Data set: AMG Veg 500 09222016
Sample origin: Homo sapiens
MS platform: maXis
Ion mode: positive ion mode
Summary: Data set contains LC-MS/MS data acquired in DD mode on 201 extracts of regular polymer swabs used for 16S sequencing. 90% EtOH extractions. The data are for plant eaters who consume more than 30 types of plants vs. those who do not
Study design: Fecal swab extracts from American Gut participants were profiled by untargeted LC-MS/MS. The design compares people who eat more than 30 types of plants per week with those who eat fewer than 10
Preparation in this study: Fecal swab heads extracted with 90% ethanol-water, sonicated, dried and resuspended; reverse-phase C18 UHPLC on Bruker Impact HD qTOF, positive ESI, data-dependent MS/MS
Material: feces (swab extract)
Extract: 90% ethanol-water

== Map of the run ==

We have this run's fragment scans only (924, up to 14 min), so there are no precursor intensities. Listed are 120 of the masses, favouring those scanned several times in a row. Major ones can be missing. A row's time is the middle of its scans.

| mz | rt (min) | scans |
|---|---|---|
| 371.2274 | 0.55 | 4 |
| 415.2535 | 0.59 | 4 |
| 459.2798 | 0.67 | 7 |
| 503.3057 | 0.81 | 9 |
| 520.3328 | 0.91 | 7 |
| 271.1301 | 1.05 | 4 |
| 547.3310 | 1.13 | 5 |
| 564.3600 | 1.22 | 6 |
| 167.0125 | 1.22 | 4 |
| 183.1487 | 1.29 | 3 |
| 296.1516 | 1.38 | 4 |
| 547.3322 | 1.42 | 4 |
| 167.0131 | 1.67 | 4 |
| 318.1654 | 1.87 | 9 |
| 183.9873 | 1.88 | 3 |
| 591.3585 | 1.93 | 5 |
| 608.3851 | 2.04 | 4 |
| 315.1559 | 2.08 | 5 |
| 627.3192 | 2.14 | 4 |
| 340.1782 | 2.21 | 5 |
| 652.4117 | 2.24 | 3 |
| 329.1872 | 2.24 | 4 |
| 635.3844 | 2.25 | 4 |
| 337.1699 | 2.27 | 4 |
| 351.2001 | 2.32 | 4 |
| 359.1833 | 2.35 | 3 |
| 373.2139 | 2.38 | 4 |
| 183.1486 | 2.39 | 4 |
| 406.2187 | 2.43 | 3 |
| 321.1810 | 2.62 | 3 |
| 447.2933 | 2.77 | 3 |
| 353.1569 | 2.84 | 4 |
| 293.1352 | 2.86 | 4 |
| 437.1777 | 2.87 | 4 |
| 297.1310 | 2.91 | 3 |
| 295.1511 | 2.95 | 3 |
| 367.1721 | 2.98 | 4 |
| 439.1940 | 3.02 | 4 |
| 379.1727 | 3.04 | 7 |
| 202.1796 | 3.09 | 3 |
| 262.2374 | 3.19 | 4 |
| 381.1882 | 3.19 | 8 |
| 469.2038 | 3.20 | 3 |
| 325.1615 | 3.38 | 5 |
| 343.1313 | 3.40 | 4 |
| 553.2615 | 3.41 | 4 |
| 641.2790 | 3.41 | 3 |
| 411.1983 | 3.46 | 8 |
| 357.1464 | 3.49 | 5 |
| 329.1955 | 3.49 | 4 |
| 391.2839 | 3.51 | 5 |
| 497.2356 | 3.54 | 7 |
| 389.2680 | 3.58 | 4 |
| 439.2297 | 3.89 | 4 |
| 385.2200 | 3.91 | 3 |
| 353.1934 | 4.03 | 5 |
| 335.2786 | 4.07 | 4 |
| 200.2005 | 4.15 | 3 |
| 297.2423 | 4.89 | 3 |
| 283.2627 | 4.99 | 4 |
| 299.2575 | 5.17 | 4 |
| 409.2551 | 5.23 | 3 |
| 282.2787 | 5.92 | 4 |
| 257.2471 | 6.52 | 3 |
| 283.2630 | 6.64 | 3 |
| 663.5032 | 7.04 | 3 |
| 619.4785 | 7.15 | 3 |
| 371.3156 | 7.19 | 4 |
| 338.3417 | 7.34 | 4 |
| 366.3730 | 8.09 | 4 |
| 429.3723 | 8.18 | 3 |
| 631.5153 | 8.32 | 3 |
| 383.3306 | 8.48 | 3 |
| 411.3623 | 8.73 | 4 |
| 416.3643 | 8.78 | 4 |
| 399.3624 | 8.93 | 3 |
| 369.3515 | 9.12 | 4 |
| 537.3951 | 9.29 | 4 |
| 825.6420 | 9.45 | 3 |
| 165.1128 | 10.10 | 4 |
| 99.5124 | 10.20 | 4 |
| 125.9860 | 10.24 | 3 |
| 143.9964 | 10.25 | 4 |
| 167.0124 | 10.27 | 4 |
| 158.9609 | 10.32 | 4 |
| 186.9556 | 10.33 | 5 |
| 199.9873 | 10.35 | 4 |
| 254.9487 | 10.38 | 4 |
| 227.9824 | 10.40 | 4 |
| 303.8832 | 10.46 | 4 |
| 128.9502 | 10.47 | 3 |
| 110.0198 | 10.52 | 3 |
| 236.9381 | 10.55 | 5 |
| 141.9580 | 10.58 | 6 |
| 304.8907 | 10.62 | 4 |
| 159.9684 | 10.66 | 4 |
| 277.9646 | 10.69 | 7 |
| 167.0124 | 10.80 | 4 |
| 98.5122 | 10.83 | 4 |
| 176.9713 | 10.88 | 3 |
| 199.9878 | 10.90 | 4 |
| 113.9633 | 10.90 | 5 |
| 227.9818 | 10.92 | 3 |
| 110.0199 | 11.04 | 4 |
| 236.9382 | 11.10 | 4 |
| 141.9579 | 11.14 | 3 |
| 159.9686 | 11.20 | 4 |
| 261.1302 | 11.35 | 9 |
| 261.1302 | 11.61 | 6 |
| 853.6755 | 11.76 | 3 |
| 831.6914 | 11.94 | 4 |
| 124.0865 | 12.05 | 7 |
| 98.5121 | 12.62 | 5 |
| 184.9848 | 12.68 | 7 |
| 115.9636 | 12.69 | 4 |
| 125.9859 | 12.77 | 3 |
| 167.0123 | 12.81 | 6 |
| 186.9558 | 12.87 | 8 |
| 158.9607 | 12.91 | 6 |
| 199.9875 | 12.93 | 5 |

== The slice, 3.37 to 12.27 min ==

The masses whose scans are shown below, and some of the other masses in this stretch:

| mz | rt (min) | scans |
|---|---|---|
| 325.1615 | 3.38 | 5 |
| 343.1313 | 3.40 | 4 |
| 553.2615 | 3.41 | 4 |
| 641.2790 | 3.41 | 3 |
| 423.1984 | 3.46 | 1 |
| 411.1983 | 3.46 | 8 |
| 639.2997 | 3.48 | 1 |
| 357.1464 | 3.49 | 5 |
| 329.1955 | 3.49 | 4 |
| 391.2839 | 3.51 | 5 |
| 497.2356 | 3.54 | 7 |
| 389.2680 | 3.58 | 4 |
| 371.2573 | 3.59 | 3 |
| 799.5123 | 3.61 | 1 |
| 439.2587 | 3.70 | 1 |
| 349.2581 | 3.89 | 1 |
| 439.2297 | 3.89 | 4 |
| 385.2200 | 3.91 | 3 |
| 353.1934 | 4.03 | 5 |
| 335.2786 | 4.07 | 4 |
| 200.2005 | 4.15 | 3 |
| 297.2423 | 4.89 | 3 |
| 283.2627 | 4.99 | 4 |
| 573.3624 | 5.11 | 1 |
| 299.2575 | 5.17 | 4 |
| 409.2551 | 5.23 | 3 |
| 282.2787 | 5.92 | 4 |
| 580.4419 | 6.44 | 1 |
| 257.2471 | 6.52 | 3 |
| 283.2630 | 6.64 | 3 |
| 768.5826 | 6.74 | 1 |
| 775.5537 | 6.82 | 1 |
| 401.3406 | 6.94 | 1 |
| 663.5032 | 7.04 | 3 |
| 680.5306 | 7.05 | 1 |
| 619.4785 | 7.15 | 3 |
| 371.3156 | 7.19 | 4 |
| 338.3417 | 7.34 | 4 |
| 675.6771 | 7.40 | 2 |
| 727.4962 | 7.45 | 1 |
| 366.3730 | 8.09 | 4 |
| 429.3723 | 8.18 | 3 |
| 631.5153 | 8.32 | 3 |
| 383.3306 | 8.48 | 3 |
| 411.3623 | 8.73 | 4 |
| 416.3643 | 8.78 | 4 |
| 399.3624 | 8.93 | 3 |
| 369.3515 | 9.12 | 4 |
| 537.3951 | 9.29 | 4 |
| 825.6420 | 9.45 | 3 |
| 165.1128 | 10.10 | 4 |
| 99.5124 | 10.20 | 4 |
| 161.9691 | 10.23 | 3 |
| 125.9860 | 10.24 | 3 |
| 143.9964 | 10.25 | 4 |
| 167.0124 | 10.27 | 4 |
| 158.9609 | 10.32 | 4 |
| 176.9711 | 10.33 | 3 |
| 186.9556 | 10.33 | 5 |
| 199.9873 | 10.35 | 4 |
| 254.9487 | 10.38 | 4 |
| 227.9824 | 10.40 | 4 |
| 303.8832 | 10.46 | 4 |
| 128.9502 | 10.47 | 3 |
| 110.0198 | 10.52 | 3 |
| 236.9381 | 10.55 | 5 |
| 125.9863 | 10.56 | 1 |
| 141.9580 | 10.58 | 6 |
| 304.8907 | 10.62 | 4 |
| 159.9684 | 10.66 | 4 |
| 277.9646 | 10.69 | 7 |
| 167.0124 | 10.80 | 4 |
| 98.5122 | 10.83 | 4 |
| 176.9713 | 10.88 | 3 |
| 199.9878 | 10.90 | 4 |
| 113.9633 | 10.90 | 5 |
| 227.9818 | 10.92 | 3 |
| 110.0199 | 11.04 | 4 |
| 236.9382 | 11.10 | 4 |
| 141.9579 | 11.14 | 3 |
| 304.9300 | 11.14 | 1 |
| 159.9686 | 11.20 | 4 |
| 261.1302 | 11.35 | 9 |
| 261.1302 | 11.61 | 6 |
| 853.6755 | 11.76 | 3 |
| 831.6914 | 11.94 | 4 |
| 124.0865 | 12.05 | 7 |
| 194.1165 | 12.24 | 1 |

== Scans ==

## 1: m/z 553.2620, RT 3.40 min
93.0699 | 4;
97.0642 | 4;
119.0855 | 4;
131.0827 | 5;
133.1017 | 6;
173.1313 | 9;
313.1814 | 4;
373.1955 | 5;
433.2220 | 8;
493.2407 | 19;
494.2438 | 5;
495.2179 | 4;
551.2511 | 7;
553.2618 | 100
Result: The ion is C26H42NaO11+.
Annotated peaks:
  m/z 93.0699 C7H9+
  m/z 97.0642 C6H9O+
  m/z 119.0855 C9H11+
  m/z 133.1017 C10H13+
  m/z 173.1313 C13H17+
  m/z 433.2220 C24H33O7+
  m/z 493.2407 C24H38NaO9+ (loss of C2H4O2)
  m/z 495.2179 C23H36NaO10+ (loss of C3H6O)
  m/z 553.2618 C26H42NaO11+ precursor

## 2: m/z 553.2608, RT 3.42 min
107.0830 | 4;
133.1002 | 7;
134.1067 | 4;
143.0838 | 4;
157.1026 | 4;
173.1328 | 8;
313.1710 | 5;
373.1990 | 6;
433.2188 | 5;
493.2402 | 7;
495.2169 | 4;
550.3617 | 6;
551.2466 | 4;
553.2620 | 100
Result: The ion is C26H42NaO11+.
Annotated peaks:
  m/z 133.1002 C10H13+
  m/z 173.1328 C13H17+
  m/z 373.1990 C20H30NaO5+
  m/z 493.2402 C24H38NaO9+ (loss of C2H4O2)
  m/z 495.2169 C23H36NaO10+ (loss of C3H6O)
  m/z 553.2620 C26H42NaO11+ precursor

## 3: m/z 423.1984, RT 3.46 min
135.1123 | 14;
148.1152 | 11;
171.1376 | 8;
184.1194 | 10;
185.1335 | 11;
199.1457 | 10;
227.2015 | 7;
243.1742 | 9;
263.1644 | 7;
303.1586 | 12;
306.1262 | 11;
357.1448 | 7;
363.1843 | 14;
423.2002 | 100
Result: Ion formula probably C20H32NaO8+.

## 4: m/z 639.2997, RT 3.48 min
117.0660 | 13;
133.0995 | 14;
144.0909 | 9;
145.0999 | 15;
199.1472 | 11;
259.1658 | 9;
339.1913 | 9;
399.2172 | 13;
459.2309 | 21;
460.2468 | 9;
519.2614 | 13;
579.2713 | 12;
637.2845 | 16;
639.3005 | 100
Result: No annotation.

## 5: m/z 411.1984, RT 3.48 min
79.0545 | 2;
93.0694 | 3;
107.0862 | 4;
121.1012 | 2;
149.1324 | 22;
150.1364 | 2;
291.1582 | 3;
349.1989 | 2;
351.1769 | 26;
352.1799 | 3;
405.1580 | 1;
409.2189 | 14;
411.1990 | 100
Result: Ion C19H32NaO8+, likely [M+Na]+ of C19H32O8; structure open. Class: Carboxylic acids and derivatives.
Annotated peaks:
  m/z 79.0545 C6H7+
  m/z 93.0694 C7H9+
  m/z 107.0862 C8H11+
  m/z 121.1012 C9H13+
  m/z 149.1324 C11H17+
  m/z 291.1582 C17H23O4+
  m/z 349.1989 C18H30NaO5+ (loss of CH2O3)
  m/z 351.1769 C17H28NaO6+ (loss of C2H4O2)
  m/z 411.1990 C19H32NaO8+ precursor

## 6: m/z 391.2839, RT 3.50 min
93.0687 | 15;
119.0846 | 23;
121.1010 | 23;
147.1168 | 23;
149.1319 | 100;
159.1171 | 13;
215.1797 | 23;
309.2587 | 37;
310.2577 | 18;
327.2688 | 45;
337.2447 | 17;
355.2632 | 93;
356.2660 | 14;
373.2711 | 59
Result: Ion C24H39O4+, likely [M+H]+ of C24H38O4; structure open. Class: Steroids and steroid derivatives.
Structure candidates for C24H38O4 [M+H]+, most likely first:
  12-Ketolithocholic acid, CC(CCC(=O)O)C1CCC2C3CCC4CC(O)CCC4(C)C3CC(=O)C12C (0.20)
  3beta-Hydroxy-11-oxo-5beta-cholan-24-oic Acid, CC(CCC(=O)O)C1CCC2C3CCC4CC(O)CCC4(C)C3C(=O)CC12C (0.06)
  3a,7k-chenodeoxy-cholic-acid, CC(CCC(=O)O)C1CCC2C3C(=O)CC4CC(O)CCC4(C)C3CCC12C (0.06)
  7beta-Hydroxy-12-oxo-5beta-cholan-24-oic Acid, CC(CCC(=O)O)C1CCC2C3C(O)CC4CCCCC4(C)C3CC(=O)C12C (0.03)
  not listed (0.65)
Annotated peaks:
  m/z 93.0687 C7H9+
  m/z 119.0846 C9H11+
  m/z 121.1010 C9H13+
  m/z 147.1168 C11H15+
  m/z 149.1319 C11H17+
  m/z 159.1171 C12H15+
  m/z 215.1797 C16H23+
  m/z 309.2587 C23H33+
  m/z 327.2688 C23H35O+ (loss of CH2O2 + H2O)
  m/z 355.2632 C24H35O2+ (loss of 2 H2O)
  m/z 373.2711 C24H37O3+ (loss of H2O)

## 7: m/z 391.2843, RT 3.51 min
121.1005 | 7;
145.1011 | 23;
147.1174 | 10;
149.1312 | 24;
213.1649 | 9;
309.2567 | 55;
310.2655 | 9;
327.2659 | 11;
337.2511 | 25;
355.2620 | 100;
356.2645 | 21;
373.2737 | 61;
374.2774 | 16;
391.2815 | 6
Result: C24H38O4, [M+H]+: 12-Ketolithocholic acid or an isomer (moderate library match). CC(CCC(=O)O)C1CCC2C3CCC4CC(O)CCC4(C)C3CC(=O)C12C. Compound class: Lipids and lipid-like molecules > Steroids and steroid derivatives.
Annotated peaks:
  m/z 121.1005 C9H13+
  m/z 145.1011 C11H13+
  m/z 147.1174 C11H15+
  m/z 149.1312 C11H17+
  m/z 309.2567 C23H33+
  m/z 327.2659 C23H35O+ (loss of CH2O2 + H2O)
  m/z 337.2511 C24H33O+ (loss of 3 H2O)
  m/z 355.2620 C24H35O2+ (loss of 2 H2O)
  m/z 373.2737 C24H37O3+ (loss of H2O)
  m/z 391.2815 C24H39O4+ precursor

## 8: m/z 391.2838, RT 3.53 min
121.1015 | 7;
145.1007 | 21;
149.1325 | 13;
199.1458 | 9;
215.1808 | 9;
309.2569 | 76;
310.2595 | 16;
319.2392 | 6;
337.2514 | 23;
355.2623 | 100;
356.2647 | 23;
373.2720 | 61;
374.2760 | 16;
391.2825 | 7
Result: 12-Ketolithocholic acid, C24H38O4, [M+H]+, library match (level 2). SMILES CC(CCC(=O)O)C1CCC2C3CCC4CC(O)CCC4(C)C3CC(=O)C12C.
Annotated peaks:
  m/z 121.1015 C9H13+
  m/z 145.1007 C11H13+
  m/z 149.1325 C11H17+
  m/z 309.2569 C23H33+
  m/z 337.2514 C24H33O+ (loss of 3 H2O)
  m/z 355.2623 C24H35O2+ (loss of 2 H2O)
  m/z 373.2720 C24H37O3+ (loss of H2O)
  m/z 391.2825 C24H39O4+ precursor

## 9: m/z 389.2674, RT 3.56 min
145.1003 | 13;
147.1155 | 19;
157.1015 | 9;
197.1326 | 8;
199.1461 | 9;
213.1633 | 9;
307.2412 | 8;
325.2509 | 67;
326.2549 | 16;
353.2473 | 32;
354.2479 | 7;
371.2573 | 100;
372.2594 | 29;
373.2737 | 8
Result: The ion is C24H37O4+. Class: Steroids and steroid derivatives.
Annotated peaks:
  m/z 145.1003 C11H13+
  m/z 157.1015 C12H13+
  m/z 197.1326 C15H17+
  m/z 213.1633 C16H21+
  m/z 307.2412 C23H31+
  m/z 325.2509 C23H33O+ (loss of CH2O2 + H2O)
  m/z 353.2473 C24H33O2+ (loss of 2 H2O)
  m/z 371.2573 C24H35O3+ (loss of H2O)

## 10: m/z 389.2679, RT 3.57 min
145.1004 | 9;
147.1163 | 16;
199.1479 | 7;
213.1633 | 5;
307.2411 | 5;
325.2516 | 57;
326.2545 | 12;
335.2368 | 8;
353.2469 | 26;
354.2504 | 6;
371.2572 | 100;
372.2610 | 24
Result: The ion is C24H37O4+. Class: Steroids and steroid derivatives.
Annotated peaks:
  m/z 145.1004 C11H13+
  m/z 147.1163 C11H15+
  m/z 199.1479 C15H19+
  m/z 213.1633 C16H21+
  m/z 307.2411 C23H31+
  m/z 325.2516 C23H33O+ (loss of CH2O2 + H2O)
  m/z 335.2368 C24H31O+ (loss of 3 H2O)
  m/z 353.2469 C24H33O2+ (loss of 2 H2O)
  m/z 371.2572 C24H35O3+ (loss of H2O)

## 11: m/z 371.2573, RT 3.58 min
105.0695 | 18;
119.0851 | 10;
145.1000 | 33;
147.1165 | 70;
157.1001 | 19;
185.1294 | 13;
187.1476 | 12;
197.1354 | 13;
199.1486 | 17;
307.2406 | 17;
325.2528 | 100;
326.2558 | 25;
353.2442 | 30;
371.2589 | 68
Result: The ion is C24H35O3+. Class: Steroids and steroid derivatives.
Annotated peaks:
  m/z 105.0695 C8H9+
  m/z 119.0851 C9H11+
  m/z 145.1000 C11H13+
  m/z 147.1165 C11H15+
  m/z 157.1001 C12H13+
  m/z 187.1476 C14H19+
  m/z 199.1486 C15H19+
  m/z 307.2406 C23H31+ (loss of CH2O2 + H2O)
  m/z 325.2528 C23H33O+ (loss of CH2O2)
  m/z 371.2589 C24H35O3+ precursor

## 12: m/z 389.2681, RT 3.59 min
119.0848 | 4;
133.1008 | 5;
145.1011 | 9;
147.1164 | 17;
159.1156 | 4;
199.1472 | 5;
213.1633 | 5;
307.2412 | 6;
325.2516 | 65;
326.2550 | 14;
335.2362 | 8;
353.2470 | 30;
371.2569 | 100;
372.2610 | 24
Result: The ion is C24H37O4+. Class: Steroids and steroid derivatives.
Annotated peaks:
  m/z 119.0848 C9H11+
  m/z 133.1008 C10H13+
  m/z 145.1011 C11H13+
  m/z 147.1164 C11H15+
  m/z 159.1156 C12H15+
  m/z 199.1472 C15H19+
  m/z 213.1633 C16H21+
  m/z 307.2412 C23H31+
  m/z 325.2516 C23H33O+ (loss of CH2O2 + H2O)
  m/z 335.2362 C24H31O+ (loss of 3 H2O)
  m/z 353.2470 C24H33O2+ (loss of 2 H2O)
  m/z 371.2569 C24H35O3+ (loss of H2O)

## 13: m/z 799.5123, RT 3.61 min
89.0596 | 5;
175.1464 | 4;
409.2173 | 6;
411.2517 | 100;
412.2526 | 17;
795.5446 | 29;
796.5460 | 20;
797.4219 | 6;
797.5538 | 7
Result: The ion is C48H72NaO8+.

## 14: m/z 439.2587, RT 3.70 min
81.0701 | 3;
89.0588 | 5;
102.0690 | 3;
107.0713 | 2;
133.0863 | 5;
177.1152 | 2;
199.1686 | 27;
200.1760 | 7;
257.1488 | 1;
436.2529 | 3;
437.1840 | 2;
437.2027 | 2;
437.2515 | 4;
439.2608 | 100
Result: Small ions: 133.0863 C6H13O3+, 89.0588 C4H9O2+, 81.0701 C6H9+. Possible markers: 133.0863 (polyethylene glycol unit), 89.0588 (polyethylene glycol unit).

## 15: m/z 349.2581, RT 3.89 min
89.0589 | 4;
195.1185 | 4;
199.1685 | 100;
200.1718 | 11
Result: Candidate ion formulas, none certain: C18H37O6+, score 0.28.

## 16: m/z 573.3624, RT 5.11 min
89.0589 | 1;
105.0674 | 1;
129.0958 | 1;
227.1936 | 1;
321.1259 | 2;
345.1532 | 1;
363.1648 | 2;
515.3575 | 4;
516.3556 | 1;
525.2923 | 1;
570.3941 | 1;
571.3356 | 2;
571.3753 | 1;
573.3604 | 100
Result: Ion formula probably C28H54NaO10+. A better scan would help confirm this.

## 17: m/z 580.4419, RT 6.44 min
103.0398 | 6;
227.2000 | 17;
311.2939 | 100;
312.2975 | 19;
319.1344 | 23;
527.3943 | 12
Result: [M+NH4]+ of C30H58O9; a weak lead is CCCCCCCCCCCCCCCCCC(=O)OCCOCCOCCOCCOCCOCC(=O)O or something close to it.
Annotated peaks:
  m/z 227.2000 C14H27O2+
  m/z 311.2939 C20H39O2+
  m/z 527.3943 C30H55O7+ (loss of 2 H2O + NH3)

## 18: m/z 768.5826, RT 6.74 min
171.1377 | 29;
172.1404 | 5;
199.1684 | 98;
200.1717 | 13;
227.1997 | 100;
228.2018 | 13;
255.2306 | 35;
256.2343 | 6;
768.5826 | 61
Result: Ion C40H82NO12+, likely [M+NH4]+ of C40H78O12; structure open. Class: Glycerolipids.
Structure candidates for C40H78O12 [M+NH4]+, most likely first:
  CCCCCCCCCCCC(=O)OCCOCCOCCOCCOCCOCCOCCOCCOCCOC(=O)CCCCCCCCC (0.44)
  CCCCCCCCCCCCCC(=O)OCCOCCOCCOCCOCCOCCOCCOCCOCCOC(=O)CCCCCCC (in silico) (0.08)
  not listed (0.48)
Annotated peaks:
  m/z 171.1377 C10H19O2+
  m/z 199.1684 C12H23O2+
  m/z 227.1997 C14H27O2+
  m/z 255.2306 C16H31O2+
  m/z 768.5826 C40H82NO12+ precursor

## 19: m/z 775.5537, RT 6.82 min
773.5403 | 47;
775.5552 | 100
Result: Ion C40H80NaO12+, likely [M+Na]+ of C40H80O12; structure open.

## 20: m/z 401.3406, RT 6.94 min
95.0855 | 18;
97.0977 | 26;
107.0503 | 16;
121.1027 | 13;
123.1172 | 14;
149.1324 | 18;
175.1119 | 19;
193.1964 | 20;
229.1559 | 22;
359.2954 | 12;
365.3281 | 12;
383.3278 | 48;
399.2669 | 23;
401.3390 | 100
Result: Ion formula probably C27H45O2+.

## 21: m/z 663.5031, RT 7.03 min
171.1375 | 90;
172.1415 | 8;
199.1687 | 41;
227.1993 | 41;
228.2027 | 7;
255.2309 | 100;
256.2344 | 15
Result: The ion is C36H71O10+. Another ion of the same compound would help confirm this.
Annotated peaks:
  m/z 171.1375 C10H19O2+
  m/z 199.1687 C12H23O2+
  m/z 227.1993 C14H27O2+
  m/z 255.2309 C16H31O2+

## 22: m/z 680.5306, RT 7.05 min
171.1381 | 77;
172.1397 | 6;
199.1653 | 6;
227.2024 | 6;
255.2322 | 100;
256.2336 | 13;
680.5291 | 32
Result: Ion C36H74NO10+, likely [M+NH4]+ of C36H70O10; structure open.
Structure candidates for C36H70O10 [M+NH4]+, most likely first:
  CCCCCCCCCCCCCC(=O)OCCOCCOCCOCCOCCOCCOCCOC(=O)CCCCCCC (in silico) (0.20)
  not listed (0.80)
Annotated peaks:
  m/z 171.1381 C10H19O2+
  m/z 255.2322 C16H31O2+
  m/z 680.5291 C36H74NO10+ precursor

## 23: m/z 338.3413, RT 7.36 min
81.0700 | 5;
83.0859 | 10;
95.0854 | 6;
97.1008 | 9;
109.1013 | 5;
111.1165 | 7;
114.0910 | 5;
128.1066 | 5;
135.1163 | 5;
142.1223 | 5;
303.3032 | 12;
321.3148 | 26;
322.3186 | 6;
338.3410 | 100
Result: Lipid FA 22:1 amide (C22H43NO, [M+H]+), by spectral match.
Annotated peaks:
  m/z 81.0700 C6H9+
  m/z 83.0859 C6H11+
  m/z 95.0854 C7H11+
  m/z 97.1008 C7H13+
  m/z 109.1013 C8H13+
  m/z 111.1165 C8H15+
  m/z 114.0910 C6H12NO+
  m/z 128.1066 C7H14NO+
  m/z 135.1163 C10H15+
  m/z 142.1223 C8H16NO+
  m/z 303.3032 C22H39+ (loss of H2O + NH3)
  m/z 321.3148 C22H41O+ (loss of NH3)
  m/z 338.3410 C22H44NO+ precursor

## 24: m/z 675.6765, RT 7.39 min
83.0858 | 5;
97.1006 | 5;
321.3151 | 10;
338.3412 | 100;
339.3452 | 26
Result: Elutes with scan 23, and together they fit one molecule, C22H43NO, as [M+H]+ there and [2M+H]+ here. That would make the ion C44H87N2O2+.
Annotated peaks:
  m/z 83.0858 C6H11+
  m/z 97.1006 C7H13+
  m/z 321.3151 C22H41O+
  m/z 338.3412 C22H44NO+

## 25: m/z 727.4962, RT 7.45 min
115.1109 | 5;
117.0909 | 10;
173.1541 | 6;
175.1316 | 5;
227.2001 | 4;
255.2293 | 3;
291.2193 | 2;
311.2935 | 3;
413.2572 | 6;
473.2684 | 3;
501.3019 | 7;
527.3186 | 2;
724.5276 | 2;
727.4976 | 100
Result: Small ions: 173.1541 C10H21O2+.

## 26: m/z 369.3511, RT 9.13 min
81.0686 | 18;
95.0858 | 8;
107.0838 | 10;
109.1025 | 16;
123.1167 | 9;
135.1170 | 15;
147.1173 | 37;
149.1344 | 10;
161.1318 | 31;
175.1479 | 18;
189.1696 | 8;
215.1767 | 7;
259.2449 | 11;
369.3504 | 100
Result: The ion is C27H45+.
Annotated peaks:
  m/z 95.0858 C7H11+
  m/z 123.1167 C9H15+
  m/z 135.1170 C10H15+
  m/z 147.1173 C11H15+
  m/z 161.1318 C12H17+
  m/z 175.1479 C13H19+
  m/z 369.3504 C27H45+ precursor

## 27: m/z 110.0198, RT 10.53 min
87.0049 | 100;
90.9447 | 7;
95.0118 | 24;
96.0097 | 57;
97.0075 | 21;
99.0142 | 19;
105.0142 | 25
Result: Likely inorganic or metal-containing ion. A better scan would help confirm this.

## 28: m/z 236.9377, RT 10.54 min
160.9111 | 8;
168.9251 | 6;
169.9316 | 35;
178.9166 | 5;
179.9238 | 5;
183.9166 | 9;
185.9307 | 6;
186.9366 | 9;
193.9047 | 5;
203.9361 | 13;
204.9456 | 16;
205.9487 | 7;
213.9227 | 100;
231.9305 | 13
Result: Likely inorganic or metal-containing ion.

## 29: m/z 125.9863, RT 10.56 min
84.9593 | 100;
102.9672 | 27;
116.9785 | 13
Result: Likely inorganic or metal-containing ion.

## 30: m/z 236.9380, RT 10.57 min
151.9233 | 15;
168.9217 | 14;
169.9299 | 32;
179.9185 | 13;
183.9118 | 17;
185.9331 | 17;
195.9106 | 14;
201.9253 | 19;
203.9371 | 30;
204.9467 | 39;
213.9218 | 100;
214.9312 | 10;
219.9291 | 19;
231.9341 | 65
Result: Likely inorganic or metal-containing ion.

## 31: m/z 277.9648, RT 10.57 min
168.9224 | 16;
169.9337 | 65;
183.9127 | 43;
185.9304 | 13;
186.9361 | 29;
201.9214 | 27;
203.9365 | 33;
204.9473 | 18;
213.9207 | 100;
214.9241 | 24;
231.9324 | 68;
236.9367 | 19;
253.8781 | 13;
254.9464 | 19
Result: Likely inorganic or metal-containing ion.

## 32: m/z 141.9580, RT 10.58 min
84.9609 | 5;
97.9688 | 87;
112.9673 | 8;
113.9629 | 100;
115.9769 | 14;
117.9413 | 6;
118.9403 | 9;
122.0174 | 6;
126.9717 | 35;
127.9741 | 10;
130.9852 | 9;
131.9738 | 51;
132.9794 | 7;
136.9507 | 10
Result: Likely inorganic or metal-containing ion.

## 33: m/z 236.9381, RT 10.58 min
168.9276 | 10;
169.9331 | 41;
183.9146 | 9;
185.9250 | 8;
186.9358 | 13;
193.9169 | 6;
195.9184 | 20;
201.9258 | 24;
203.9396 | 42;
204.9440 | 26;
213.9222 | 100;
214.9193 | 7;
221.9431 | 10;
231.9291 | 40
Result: Likely inorganic or metal-containing ion.

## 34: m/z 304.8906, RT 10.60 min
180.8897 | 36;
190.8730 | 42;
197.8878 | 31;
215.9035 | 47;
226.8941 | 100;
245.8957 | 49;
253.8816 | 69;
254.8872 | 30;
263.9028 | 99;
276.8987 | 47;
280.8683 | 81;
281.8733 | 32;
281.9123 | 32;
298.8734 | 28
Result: Likely inorganic or metal-containing ion.

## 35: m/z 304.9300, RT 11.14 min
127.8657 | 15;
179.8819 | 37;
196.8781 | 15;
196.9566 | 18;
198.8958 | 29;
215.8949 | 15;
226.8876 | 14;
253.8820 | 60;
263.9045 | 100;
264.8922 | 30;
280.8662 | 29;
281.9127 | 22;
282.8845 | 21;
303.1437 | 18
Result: Likely inorganic or metal-containing ion.

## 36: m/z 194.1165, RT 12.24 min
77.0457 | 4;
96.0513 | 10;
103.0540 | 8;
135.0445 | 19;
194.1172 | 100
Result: The ion is C11H16NO2+. A better scan would help confirm this.
Annotated peaks:
  m/z 103.0540 C8H7+ (loss of C3H9NO2)
  m/z 135.0445 C8H7O2+ (loss of C3H9N)
  m/z 194.1172 C11H16NO2+ precursor

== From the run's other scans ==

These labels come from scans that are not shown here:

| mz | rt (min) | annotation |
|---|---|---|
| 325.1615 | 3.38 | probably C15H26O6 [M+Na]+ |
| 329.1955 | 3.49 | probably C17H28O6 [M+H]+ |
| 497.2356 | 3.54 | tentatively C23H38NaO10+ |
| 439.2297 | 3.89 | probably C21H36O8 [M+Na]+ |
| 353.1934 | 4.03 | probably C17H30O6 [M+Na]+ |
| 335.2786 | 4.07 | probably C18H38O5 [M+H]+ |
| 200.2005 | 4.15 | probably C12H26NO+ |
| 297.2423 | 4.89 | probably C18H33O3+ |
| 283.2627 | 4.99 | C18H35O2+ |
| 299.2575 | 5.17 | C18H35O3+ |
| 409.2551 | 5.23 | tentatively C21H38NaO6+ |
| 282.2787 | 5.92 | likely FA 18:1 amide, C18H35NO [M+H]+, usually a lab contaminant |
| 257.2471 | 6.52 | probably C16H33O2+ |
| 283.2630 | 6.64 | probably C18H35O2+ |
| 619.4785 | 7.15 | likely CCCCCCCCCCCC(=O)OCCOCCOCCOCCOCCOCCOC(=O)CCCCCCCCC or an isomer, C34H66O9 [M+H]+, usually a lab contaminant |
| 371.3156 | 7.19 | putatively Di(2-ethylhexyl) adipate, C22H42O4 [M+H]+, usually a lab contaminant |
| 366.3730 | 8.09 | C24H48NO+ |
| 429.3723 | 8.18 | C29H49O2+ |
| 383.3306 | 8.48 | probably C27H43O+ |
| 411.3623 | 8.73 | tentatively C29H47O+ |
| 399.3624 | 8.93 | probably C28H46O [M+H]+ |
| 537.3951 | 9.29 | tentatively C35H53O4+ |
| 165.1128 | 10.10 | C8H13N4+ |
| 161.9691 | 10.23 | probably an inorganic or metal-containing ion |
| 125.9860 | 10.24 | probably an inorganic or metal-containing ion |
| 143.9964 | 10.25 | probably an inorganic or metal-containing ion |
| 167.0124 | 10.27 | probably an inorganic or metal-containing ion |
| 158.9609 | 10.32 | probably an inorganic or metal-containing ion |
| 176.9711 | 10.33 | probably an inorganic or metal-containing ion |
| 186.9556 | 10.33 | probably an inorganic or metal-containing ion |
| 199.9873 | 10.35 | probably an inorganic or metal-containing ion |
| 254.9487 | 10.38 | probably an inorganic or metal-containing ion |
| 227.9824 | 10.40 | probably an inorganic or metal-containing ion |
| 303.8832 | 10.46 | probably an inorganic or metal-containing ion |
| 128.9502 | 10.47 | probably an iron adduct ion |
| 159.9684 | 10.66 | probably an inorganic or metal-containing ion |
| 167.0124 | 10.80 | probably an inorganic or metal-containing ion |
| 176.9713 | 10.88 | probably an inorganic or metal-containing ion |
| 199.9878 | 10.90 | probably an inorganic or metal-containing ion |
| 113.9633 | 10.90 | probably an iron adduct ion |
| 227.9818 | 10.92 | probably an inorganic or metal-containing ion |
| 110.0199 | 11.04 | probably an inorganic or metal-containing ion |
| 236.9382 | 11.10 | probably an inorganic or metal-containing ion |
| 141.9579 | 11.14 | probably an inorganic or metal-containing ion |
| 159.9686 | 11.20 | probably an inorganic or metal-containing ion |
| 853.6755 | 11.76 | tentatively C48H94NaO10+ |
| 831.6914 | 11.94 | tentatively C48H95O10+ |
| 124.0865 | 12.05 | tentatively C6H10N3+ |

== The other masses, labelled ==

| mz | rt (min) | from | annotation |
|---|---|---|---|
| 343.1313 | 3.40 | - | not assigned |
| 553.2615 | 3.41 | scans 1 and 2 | C26H42NaO11+ |
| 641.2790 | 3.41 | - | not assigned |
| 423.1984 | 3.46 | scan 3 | tentatively C20H32NaO8+ |
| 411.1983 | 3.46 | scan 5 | probably C19H32O8 [M+Na]+ |
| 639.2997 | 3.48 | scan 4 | not assigned |
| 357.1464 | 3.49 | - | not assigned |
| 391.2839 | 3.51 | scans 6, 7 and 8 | putatively 12-Ketolithocholic acid, C24H38O4 [M+H]+ |
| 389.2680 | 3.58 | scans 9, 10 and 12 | C24H37O4+ |
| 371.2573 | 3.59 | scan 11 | C24H35O3+ |
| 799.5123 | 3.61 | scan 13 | C48H72NaO8+ |
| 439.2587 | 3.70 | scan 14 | not assigned |
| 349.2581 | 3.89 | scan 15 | not assigned |
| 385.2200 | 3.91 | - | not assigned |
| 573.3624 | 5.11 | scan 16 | tentatively C28H54NaO10+ |
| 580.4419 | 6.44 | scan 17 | tentatively CCCCCCCCCCCCCCCCCC(=O)OCCOCCOCCOCCOCCOCC(=O)O or an isomer, C30H58O9 [M+NH4]+, usually a lab contaminant |
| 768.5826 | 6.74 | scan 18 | probably C40H78O12 [M+NH4]+ |
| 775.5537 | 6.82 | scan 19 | probably C40H80O12 [M+Na]+ |
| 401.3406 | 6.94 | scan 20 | tentatively C27H45O2+ |
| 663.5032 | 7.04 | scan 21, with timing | probably [M+H]+ of the molecule that gives 680.5306 (C36H70O10) |
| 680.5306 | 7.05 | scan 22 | probably C36H70O10 [M+NH4]+ |
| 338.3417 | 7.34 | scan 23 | putatively FA 22:1 amide, C22H43NO [M+H]+, usually a lab contaminant |
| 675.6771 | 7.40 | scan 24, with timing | probably [2M+H]+ of the molecule that gives 338.3417 (putatively FA 22:1 amide), usually a lab contaminant |
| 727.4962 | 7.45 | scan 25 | not assigned |
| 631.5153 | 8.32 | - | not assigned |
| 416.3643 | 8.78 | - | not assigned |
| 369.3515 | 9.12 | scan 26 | C27H45+ |
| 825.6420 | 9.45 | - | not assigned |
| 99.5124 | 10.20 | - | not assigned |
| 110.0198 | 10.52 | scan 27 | probably an inorganic or metal-containing ion |
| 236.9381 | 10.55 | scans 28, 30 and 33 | probably an inorganic or metal-containing ion |
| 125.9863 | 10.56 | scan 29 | probably an inorganic or metal-containing ion |
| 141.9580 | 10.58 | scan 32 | probably an inorganic or metal-containing ion |
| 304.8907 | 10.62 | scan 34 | probably an inorganic or metal-containing ion |
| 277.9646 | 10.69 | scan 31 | probably an inorganic or metal-containing ion |
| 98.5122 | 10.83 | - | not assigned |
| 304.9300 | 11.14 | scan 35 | probably an inorganic or metal-containing ion |
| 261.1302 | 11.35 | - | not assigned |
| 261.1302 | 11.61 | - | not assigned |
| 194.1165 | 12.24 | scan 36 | probably C11H16NO2+ |

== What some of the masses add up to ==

- At 7.05 min, 2 masses probably come from one molecule, C36H70O10: 680.5306 [M+NH4]+ and 663.5032 [M+H]+.
- At 7.34 min, 2 masses probably come from one molecule, putatively FA 22:1 amide (C22H43NO), usually a lab contaminant: 338.3417 [M+H]+ and 675.6771 [2M+H]+.